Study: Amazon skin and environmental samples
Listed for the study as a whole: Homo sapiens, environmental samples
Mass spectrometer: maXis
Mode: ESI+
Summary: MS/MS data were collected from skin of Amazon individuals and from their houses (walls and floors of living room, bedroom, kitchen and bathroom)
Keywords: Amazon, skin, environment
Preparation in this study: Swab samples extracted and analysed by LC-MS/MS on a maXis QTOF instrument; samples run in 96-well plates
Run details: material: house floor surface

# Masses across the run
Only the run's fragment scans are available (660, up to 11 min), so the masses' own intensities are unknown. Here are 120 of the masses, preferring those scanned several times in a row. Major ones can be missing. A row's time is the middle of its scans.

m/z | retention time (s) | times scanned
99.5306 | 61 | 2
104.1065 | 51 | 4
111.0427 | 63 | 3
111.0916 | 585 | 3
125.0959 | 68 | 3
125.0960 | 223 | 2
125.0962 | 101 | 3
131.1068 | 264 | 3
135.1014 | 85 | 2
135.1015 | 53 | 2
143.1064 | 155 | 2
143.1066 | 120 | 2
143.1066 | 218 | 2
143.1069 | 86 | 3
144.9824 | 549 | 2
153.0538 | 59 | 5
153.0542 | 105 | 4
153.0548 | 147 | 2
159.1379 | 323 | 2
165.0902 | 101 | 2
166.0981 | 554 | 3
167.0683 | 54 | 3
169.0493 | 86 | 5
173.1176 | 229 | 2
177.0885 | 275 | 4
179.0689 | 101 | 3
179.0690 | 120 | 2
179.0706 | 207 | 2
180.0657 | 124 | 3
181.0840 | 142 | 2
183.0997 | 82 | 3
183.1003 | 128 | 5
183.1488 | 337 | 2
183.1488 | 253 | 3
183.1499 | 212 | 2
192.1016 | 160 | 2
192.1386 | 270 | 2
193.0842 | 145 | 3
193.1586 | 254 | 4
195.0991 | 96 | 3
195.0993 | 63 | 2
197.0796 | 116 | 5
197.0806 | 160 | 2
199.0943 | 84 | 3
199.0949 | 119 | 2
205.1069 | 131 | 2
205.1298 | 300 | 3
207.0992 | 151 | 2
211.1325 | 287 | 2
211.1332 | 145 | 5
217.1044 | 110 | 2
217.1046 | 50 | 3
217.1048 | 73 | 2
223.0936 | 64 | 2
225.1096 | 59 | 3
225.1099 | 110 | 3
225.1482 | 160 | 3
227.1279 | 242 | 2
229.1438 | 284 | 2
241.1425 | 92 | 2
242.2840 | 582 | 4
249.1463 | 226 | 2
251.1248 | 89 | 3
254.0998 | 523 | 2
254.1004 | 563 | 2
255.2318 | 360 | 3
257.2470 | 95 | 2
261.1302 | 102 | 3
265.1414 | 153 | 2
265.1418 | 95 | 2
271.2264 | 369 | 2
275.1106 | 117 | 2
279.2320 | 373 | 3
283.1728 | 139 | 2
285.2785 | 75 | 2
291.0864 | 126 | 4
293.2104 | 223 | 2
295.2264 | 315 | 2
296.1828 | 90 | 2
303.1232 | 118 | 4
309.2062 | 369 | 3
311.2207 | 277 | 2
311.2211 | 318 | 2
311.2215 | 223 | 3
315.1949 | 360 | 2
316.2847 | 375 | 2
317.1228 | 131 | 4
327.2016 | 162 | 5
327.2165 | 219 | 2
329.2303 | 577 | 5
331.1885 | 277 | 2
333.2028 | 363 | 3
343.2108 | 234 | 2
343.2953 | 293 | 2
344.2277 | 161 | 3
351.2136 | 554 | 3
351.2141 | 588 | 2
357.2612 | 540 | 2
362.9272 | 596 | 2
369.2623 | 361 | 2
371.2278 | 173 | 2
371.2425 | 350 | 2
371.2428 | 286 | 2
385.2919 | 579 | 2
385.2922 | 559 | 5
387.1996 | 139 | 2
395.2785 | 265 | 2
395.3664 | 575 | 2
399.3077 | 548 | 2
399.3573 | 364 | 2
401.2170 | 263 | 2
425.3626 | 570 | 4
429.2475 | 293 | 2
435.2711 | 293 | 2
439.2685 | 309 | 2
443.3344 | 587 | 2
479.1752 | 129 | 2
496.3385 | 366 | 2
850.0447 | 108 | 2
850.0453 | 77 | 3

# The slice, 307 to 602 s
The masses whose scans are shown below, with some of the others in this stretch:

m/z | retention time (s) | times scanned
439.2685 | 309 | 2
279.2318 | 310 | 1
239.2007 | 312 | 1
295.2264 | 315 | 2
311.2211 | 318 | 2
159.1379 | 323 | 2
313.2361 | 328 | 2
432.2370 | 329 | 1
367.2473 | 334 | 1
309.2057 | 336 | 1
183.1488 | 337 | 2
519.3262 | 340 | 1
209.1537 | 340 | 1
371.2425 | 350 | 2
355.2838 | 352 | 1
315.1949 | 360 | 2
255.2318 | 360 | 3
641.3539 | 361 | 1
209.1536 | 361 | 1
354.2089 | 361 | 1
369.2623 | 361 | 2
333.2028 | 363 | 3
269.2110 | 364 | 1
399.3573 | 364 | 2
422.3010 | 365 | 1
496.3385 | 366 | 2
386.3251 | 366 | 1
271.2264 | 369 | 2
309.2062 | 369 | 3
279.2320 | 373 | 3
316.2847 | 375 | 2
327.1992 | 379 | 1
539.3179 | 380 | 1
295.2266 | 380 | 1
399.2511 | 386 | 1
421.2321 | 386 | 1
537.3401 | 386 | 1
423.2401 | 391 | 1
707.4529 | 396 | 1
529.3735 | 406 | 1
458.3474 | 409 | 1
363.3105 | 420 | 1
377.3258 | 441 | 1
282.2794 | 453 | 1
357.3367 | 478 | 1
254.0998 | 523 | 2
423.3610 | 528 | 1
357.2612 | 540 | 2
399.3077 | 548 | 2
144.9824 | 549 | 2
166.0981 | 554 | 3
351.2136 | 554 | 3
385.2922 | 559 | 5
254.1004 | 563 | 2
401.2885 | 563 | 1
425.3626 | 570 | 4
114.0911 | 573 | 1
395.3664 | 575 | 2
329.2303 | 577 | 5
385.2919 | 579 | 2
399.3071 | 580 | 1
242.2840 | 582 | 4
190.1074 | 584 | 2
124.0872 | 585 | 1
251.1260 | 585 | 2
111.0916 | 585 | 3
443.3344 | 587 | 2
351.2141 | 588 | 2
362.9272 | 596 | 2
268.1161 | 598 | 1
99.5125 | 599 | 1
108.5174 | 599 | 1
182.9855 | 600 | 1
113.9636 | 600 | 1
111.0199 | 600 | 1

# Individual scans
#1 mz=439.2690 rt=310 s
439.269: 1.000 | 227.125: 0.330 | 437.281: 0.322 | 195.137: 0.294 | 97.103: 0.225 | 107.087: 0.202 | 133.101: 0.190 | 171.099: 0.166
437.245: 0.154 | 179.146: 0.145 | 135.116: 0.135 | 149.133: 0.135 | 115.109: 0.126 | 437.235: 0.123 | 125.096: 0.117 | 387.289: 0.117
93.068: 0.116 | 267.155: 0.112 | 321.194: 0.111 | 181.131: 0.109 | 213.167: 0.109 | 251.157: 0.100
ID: Small ions: 149.133 C11H17+, 133.101 C10H13+.

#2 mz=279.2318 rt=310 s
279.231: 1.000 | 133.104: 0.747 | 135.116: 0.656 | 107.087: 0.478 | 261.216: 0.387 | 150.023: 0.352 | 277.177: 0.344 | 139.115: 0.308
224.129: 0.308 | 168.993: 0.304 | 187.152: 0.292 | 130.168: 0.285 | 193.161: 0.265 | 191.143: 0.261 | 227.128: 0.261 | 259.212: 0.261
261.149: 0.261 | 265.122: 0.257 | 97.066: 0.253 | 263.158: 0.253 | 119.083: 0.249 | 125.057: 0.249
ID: Best ion formula, uncertain: C18H31O2+. Much of the strong signal is not assigned to this ion.

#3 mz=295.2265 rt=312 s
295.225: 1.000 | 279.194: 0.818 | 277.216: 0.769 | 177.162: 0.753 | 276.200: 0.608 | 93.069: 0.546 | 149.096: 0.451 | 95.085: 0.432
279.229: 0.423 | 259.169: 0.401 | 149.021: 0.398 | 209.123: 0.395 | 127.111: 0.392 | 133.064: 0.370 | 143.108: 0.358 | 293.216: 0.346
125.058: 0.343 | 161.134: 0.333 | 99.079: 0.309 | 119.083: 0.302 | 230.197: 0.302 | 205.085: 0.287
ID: Ion formula C18H31O3+; adduct and structure open.

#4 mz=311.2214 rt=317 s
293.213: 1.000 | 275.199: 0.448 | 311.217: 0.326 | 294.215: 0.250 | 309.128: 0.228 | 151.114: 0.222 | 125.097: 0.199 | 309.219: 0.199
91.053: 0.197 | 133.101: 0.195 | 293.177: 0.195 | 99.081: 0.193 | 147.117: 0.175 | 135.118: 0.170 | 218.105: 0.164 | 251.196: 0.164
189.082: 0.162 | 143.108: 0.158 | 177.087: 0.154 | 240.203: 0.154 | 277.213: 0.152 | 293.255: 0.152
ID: Ion formula C18H31O4+; adduct and structure open.

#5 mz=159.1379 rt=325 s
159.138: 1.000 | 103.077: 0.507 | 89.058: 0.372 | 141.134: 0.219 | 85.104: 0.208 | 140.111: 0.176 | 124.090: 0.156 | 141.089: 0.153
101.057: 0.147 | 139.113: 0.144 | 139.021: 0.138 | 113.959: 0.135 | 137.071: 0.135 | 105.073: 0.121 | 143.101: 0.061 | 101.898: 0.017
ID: Ion formula C9H19O2+; adduct and structure open. A better scan would help confirm this.

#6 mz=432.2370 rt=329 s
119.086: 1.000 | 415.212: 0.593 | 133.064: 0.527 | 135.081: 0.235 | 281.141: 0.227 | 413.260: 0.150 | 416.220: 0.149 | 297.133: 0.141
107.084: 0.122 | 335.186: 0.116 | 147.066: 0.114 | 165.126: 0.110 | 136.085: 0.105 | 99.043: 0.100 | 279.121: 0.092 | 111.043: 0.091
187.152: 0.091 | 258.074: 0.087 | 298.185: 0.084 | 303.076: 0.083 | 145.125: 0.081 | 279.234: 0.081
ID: Best ion formula, uncertain: C24H34NO6+. Confidence 0.80.
Annotated peaks: 416.220 C24H32O6+• | 415.212 C24H31O6+ | 335.186 C19H27O5+ | 297.133 C15H21O6+ | 281.141 C18H19NO2+• | 279.121 C15H19O5+ | 165.126 C11H17O+ | 147.066 C6H11O4+ | 135.081 C9H11O+ | 133.064 C9H9O+ | 119.086 C9H11+ | 107.084 C8H11+ | 99.043 C5H7O2+

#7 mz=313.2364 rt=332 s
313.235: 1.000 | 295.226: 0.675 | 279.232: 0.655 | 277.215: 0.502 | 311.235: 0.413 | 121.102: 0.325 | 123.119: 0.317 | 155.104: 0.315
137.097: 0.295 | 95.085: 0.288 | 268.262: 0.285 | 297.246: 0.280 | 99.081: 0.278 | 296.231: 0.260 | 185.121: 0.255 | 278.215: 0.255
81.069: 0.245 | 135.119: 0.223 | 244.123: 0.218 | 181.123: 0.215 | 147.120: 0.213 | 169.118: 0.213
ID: Best ion formula, uncertain: C18H33O4+. Much of the strong signal is not assigned to this ion.

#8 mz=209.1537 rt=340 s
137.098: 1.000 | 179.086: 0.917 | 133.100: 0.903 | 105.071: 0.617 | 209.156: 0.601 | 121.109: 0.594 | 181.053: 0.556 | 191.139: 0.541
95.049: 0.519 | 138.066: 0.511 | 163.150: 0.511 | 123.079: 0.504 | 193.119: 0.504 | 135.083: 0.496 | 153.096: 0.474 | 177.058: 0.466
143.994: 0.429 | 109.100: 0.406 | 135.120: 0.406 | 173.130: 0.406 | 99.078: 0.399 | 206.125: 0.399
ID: Ion formula C13H21O2+; adduct and structure open.

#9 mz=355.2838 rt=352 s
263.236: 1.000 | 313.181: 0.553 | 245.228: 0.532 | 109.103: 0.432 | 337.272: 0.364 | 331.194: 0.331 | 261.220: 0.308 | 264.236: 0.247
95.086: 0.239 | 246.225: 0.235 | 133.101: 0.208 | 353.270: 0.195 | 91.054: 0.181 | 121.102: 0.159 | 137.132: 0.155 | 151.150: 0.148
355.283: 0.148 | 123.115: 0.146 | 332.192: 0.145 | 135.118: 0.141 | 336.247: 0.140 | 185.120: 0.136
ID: Likely the lipid MG 18:2 (C21H38O4, [M+H]+).

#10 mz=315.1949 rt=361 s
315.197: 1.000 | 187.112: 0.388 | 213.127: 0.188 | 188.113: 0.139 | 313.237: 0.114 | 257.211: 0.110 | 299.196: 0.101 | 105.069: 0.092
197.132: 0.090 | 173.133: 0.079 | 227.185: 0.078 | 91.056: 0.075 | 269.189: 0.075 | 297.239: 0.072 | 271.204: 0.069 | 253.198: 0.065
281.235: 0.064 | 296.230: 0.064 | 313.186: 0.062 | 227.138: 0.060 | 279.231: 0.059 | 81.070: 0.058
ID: Neutral losses: CO2 to 271.204, CH2O2 to 269.189. Small ions: 173.133 C13H17+, 105.069 C8H9+, 81.070 C6H9+.

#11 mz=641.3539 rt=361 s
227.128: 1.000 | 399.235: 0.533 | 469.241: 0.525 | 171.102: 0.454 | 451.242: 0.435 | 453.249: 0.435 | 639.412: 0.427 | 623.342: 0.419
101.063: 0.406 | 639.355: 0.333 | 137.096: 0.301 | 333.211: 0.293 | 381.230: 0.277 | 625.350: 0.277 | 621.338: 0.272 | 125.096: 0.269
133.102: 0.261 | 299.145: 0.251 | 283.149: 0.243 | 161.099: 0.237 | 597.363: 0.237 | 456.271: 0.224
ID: Best ion formula, uncertain: C33H53O12+. Confidence 0.56.
Annotated peaks: 623.342 C33H51O11+ | 597.363 C32H53O10+ | 469.241 C24H37O9+ | 456.271 C24H40O8+• | 453.249 C24H37O8+ | 399.235 C21H35O7+ | 299.145 C22H19O+ | 283.149 C22H19+ | 227.128 C12H19O4+ | 171.102 C9H15O3+ | 137.096 C9H13O+ | 125.096 C8H13O+

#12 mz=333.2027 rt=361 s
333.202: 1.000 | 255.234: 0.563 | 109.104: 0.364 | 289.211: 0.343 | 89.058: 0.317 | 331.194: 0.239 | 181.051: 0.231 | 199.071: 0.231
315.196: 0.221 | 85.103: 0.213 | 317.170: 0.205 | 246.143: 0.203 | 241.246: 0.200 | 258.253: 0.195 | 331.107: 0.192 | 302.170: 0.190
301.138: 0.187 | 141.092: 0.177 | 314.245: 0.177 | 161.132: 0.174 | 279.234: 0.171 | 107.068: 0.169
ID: Best ion formula, uncertain: C18H30NaO4+. This ion alone may not settle the call. Much of the strong signal is not assigned to this ion.

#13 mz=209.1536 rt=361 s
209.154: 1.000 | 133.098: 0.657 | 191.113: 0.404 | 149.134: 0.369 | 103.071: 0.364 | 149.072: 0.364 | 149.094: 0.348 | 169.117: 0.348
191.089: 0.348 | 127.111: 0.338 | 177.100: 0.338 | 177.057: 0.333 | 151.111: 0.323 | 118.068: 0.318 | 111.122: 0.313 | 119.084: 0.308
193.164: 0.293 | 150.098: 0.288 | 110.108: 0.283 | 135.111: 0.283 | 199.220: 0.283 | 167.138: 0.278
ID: Ion C13H21O2+, likely [M+H]+ of C13H20O2; structure open. Much of the strong signal is not assigned to this ion.

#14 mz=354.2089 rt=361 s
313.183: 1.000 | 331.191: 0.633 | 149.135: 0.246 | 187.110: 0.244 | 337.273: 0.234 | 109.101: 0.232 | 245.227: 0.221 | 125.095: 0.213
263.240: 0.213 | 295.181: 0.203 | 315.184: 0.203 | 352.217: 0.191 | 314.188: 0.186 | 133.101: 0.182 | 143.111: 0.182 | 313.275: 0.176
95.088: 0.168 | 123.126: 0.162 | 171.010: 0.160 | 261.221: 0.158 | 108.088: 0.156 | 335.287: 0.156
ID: Best ion formula, uncertain: C22H28NO3+. A better scan would help confirm this. Much of the strong signal is not assigned to this ion.

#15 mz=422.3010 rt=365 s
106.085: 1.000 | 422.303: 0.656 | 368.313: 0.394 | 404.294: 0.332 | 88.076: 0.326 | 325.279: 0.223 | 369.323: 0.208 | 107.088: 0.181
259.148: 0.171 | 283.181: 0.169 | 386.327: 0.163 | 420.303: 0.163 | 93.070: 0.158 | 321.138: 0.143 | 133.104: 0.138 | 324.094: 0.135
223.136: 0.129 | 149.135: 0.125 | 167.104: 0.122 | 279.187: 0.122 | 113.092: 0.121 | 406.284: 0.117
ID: Small ions: 106.085 C4H12NO2+, 93.070 C7H9+, 88.076 C4H10NO+.

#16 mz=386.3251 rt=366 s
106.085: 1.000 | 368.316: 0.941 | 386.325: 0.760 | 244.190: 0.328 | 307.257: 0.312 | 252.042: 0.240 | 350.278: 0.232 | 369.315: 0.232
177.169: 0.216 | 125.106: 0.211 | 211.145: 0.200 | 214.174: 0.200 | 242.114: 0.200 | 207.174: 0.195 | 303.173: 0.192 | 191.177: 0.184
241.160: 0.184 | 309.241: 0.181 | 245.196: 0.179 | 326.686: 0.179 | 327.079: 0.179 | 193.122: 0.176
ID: Best ion formula, uncertain: C22H44NO4+. Much of the strong signal is not assigned to this ion.

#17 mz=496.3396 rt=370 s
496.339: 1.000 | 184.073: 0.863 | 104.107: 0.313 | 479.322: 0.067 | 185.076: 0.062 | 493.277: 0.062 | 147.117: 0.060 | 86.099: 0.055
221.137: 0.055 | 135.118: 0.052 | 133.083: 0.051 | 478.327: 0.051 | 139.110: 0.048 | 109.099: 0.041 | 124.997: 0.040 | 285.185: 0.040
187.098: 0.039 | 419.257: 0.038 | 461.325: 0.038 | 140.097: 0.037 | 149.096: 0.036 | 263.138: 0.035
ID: Level 3: LPC 16:0 | C24H50NO7P | [M+H]+. Branching and the place of the chain on the backbone are not determined.
Annotated peaks: 496.339 C24H51NO7P+ precursor | 478.327 C24H49NO6P+ | 419.257 C21H40O6P+ | 184.073 C5H15NO4P+ | 149.096 C10H13O+ | 147.117 C11H15+ | 104.107 C5H14NO+

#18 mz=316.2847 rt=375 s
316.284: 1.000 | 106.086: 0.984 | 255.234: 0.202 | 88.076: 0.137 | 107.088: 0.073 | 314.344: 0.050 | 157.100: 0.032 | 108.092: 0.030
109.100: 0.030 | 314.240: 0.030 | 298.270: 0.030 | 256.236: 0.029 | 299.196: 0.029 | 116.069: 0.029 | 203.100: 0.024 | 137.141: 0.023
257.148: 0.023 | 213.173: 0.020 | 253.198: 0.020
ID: [M+H]+ of C18H37NO3; a weak lead is N,N-bis(2-hydroxyethyl)tetradecanamide, CCCCCCCCCCCCCC(=O)N(CCO)CCO or something close to it. A better scan would help confirm this. Confidence 0.59.
Annotated peaks: 316.284 C18H38NO3+ precursor | 255.234 C16H31O2+ | 106.086 C4H12NO2+ | 88.076 C4H10NO+

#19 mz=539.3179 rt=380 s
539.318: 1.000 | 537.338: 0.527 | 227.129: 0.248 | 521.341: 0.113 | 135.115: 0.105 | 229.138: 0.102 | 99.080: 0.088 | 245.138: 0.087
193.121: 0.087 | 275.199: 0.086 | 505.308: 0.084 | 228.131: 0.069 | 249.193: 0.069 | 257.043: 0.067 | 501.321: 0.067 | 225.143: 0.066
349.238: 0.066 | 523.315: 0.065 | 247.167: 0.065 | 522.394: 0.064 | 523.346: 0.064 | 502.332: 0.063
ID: Unknown.

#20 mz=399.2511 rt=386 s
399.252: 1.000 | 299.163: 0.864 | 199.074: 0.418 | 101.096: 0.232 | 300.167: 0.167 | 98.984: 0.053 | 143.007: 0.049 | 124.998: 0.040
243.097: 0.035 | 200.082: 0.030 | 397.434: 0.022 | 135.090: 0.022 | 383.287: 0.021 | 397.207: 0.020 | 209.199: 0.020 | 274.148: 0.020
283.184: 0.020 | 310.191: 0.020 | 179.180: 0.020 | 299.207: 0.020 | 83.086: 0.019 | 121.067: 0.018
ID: Tentative: Tri(butoxyethyl)phosphate (C18H39O7P, [M+H]+), CCCCOCCOP(=O)(OCCOCCCC)OCCOCCCC, or a close isomer. Class: Organic acids and derivatives / Organic phosphoric acids and derivatives.
Annotated peaks: 399.252 C18H40O7P+ precursor | 299.163 C12H28O6P+ | 199.074 C6H16O5P+ | 101.096 C6H13O+ | 98.984 H4O4P+ | 83.086 C6H11+

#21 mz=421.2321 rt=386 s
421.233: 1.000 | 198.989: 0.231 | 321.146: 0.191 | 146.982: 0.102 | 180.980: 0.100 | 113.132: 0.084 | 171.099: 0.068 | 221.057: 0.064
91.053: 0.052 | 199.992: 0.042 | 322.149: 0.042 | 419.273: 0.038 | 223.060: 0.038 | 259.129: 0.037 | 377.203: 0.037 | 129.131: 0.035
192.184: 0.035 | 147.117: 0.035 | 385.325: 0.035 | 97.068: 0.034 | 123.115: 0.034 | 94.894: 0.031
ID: Comes out with scan 20, and together they fit one molecule, C18H39O7P, as [M+H]+ there and [M+Na]+ here. That would make the ion C18H39NaO7P+.

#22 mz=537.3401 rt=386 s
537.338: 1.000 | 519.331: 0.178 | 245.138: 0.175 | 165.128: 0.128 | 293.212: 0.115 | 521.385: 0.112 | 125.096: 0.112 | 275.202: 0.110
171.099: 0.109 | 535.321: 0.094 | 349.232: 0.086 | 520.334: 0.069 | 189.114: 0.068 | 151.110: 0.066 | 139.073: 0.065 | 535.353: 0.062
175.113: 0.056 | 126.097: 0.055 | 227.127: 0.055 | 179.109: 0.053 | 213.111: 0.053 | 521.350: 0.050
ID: Neutral losses: H2O to 519.331. Small ions: 165.128 C11H17O+.

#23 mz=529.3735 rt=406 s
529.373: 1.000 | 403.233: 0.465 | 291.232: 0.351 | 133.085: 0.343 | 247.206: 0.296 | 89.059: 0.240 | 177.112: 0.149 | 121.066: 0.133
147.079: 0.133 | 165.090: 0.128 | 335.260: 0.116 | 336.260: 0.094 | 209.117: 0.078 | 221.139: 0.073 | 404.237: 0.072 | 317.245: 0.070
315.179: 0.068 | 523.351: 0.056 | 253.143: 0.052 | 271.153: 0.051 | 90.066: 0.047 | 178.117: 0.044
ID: Ion C29H53O8+, likely [M+H]+ of C29H52O8; structure open. Confidence 0.91.
Annotated peaks: 529.373 C29H53O8+ precursor | 403.233 C20H35O8+ | 315.179 C16H27O6+ | 291.232 C19H31O2+ | 271.153 C14H23O5+ | 253.143 C14H21O4+ | 247.206 C17H27O+ | 209.117 C12H17O3+ | 165.090 C10H13O2+ | 147.079 C10H11O+ | 121.066 C8H9O+
Structure candidates for C29H52O8 [M+H]+, most likely first: CCCCCCC(C)(C)c1ccc(OCCOCCOCCOCCOCCOCCOCCO)cc1 0.09 | CCCCCCCCCc1ccc(OCCOCCOCCOCCOCCOCCOCCO)cc1 0.08 | none of these 0.83

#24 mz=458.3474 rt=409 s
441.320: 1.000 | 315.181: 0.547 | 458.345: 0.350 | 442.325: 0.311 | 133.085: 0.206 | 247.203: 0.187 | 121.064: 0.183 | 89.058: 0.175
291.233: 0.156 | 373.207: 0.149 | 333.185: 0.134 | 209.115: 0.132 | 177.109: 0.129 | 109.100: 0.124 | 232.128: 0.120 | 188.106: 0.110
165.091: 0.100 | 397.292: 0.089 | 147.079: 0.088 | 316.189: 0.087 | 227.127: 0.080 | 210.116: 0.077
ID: Ion C25H48NO6+, likely [M+NH4]+ of C25H44O6; structure open. A better scan would help confirm this. Confidence 0.85.
Annotated peaks: 458.345 C25H48NO6+ precursor | 441.320 C25H45O6+ | 315.181 C16H27O6+ | 227.127 C12H19O4+ | 165.091 C10H13O2+ | 121.064 C8H9O+ | 109.100 C8H13+
Structure candidates for C25H44O6 [M+NH4]+, most likely first: CCCCCCC(C)(C)c1ccc(OCCOCCOCCOCCOCCO)cc1 0.34 | CCCCCCCCCc1ccc(OCCOCCOCCOCCOCCO)cc1 0.04 | CCCCCC(C)(CC)c1ccc(OCCOCCOCCOCCOCCO)cc1 0.03 | none of these 0.59

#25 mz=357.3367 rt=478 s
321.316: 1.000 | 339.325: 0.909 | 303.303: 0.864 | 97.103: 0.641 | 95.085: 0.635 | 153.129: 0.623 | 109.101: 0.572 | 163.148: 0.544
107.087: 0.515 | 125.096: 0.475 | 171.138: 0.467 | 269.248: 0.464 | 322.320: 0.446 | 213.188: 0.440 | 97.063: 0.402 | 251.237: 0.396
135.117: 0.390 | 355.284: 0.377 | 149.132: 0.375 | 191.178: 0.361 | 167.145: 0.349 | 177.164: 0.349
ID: Ion C22H45O3+, likely [M+H]+ of C22H44O3; structure open. Confidence 0.97. Class: Fatty Acyls.
Annotated peaks: 339.325 C22H43O2+ | 321.316 C22H41O+ | 303.303 C22H39+ | 269.248 C17H33O2+ | 177.164 C13H21+ | 171.138 C10H19O2+ | 163.148 C12H19+ | 149.132 C11H17+ | 135.117 C10H15+ | 125.096 C8H13O+ | 109.101 C8H13+ | 95.085 C7H11+

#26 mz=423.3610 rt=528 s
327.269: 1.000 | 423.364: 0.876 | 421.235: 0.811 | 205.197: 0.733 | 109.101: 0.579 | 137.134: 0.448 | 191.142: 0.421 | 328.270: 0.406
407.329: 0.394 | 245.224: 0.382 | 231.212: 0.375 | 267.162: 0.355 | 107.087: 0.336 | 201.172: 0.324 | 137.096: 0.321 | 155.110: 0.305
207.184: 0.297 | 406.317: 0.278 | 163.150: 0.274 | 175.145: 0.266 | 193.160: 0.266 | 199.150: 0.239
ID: Best ion formula, uncertain: C30H47O+. A better scan would help confirm this.

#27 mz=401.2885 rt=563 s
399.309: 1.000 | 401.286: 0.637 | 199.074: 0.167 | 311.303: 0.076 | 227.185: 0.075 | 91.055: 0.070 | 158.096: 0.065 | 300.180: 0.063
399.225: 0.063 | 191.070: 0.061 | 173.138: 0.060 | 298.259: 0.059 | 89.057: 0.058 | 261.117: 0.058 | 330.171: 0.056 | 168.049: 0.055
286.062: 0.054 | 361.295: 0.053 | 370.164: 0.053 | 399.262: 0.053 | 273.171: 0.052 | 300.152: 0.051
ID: Small ions: 158.096 C11H12N+, 91.055 C7H7+.

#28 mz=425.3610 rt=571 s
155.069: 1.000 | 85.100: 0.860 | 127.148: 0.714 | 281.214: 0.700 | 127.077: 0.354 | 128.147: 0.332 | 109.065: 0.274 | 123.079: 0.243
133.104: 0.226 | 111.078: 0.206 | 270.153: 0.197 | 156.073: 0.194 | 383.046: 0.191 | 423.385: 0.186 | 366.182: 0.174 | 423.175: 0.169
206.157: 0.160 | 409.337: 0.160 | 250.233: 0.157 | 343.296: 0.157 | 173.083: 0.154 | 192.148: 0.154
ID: [M+H]+ of C26H48O4; best candidate, uncertain: DINCH, CC(C)CCCCCCOC(=O)C1CCCCC1C(=O)OCCCCCCC(C)C. Much of the strong signal is not assigned to this ion.

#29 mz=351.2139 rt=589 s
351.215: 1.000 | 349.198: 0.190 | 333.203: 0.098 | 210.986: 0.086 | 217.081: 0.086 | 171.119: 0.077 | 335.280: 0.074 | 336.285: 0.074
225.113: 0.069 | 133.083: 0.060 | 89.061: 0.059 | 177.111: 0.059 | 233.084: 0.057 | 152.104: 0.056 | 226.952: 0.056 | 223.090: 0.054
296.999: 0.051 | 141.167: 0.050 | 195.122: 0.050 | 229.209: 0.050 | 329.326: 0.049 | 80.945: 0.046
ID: Neutral losses: H2O to 333.203. Small ions: 89.061 C4H9O2+. Often a marker: 89.061 (polyethylene glycol unit); isomers are possible.

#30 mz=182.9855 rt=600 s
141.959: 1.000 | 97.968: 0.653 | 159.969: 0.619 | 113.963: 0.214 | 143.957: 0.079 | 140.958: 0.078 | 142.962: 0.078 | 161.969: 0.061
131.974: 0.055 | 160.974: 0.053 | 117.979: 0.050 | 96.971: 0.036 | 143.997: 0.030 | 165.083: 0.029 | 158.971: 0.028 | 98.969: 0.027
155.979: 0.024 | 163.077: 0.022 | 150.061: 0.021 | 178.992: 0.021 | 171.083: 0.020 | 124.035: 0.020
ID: Likely inorganic or metal-containing ion. Confidence 0.80.

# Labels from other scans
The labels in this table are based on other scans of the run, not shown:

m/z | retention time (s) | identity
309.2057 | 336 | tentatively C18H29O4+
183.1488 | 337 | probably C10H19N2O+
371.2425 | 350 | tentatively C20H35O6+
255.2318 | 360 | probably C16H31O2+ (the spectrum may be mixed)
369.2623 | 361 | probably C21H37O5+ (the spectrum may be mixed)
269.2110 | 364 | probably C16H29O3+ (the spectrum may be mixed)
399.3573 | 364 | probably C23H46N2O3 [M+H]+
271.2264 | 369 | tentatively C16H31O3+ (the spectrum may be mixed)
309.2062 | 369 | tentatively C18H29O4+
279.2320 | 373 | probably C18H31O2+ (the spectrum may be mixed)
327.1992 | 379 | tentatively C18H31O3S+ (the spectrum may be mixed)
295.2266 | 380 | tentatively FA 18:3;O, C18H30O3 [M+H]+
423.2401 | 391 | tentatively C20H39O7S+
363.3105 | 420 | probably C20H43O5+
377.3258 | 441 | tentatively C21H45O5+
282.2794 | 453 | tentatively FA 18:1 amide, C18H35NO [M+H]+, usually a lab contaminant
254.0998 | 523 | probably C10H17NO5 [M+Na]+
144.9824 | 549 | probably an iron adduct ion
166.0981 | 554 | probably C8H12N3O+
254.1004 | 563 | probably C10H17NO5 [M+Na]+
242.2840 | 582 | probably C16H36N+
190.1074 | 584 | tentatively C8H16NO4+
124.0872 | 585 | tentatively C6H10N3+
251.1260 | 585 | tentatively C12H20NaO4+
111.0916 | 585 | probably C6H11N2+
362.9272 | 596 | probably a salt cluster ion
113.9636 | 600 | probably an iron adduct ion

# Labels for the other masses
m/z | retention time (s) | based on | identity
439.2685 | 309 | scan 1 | unassigned
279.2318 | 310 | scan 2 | tentatively C18H31O2+ (the spectrum may be mixed)
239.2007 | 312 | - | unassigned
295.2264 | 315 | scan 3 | probably C18H31O3+
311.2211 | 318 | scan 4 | probably C18H31O4+
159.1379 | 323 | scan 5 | probably C9H19O2+
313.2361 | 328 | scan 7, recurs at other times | tentatively C18H33O4+ (the spectrum may be mixed) (perhaps background, or a peak's tail)
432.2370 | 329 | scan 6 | tentatively C24H34NO6+
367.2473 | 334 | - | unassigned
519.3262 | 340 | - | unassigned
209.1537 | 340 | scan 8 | probably C13H21O2+
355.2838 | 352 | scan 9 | likely MG 18:2, C21H38O4 [M+H]+
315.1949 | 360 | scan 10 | unassigned
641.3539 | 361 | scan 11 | tentatively C33H53O12+
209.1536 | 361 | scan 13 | probably C13H20O2 [M+H]+ (the spectrum may be mixed)
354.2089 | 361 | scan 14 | tentatively C22H28NO3+ (the spectrum may be mixed)
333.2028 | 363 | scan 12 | tentatively C18H30NaO4+ (the spectrum may be mixed)
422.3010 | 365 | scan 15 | unassigned
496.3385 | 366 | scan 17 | LPC 16:0, C24H50NO7P [M+H]+
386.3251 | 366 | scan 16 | tentatively C22H44NO4+ (the spectrum may be mixed)
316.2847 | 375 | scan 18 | tentatively N,N-bis(2-hydroxyethyl)tetradecanamide or an isomer, C18H37NO3 [M+H]+, usually a lab contaminant
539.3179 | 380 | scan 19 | unassigned
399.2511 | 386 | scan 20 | tentatively Tri(butoxyethyl)phosphate or an isomer, C18H39O7P [M+H]+, usually a lab contaminant
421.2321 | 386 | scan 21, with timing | probably [M+Na]+ of the molecule that gives 399.2511 (tentatively Tri(butoxyethyl)phosphate or an isomer), usually a lab contaminant
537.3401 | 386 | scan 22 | unassigned
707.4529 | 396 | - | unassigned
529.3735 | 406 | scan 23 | probably C29H52O8 [M+H]+
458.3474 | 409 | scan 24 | probably C25H44O6 [M+NH4]+
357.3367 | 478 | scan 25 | probably C22H44O3 [M+H]+
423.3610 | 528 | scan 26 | tentatively C30H47O+
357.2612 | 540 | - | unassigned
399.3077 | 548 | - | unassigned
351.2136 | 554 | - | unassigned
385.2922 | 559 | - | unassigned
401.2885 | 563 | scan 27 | unassigned
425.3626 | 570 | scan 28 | tentatively DINCH, C26H48O4 [M+H]+ (the spectrum may be mixed), usually a lab contaminant
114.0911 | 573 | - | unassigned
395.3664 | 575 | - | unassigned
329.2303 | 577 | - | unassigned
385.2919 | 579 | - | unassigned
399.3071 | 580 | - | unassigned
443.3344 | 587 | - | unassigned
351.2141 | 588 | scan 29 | unassigned
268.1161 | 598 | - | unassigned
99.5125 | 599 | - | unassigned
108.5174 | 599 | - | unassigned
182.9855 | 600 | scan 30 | probably an inorganic or metal-containing ion
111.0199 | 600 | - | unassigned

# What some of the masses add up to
- At 386 s, 2 masses probably come from one molecule, tentatively Tri(butoxyethyl)phosphate or an isomer (C18H39O7P), usually a lab contaminant: 399.2511 [M+H]+ and 421.2321 [M+Na]+.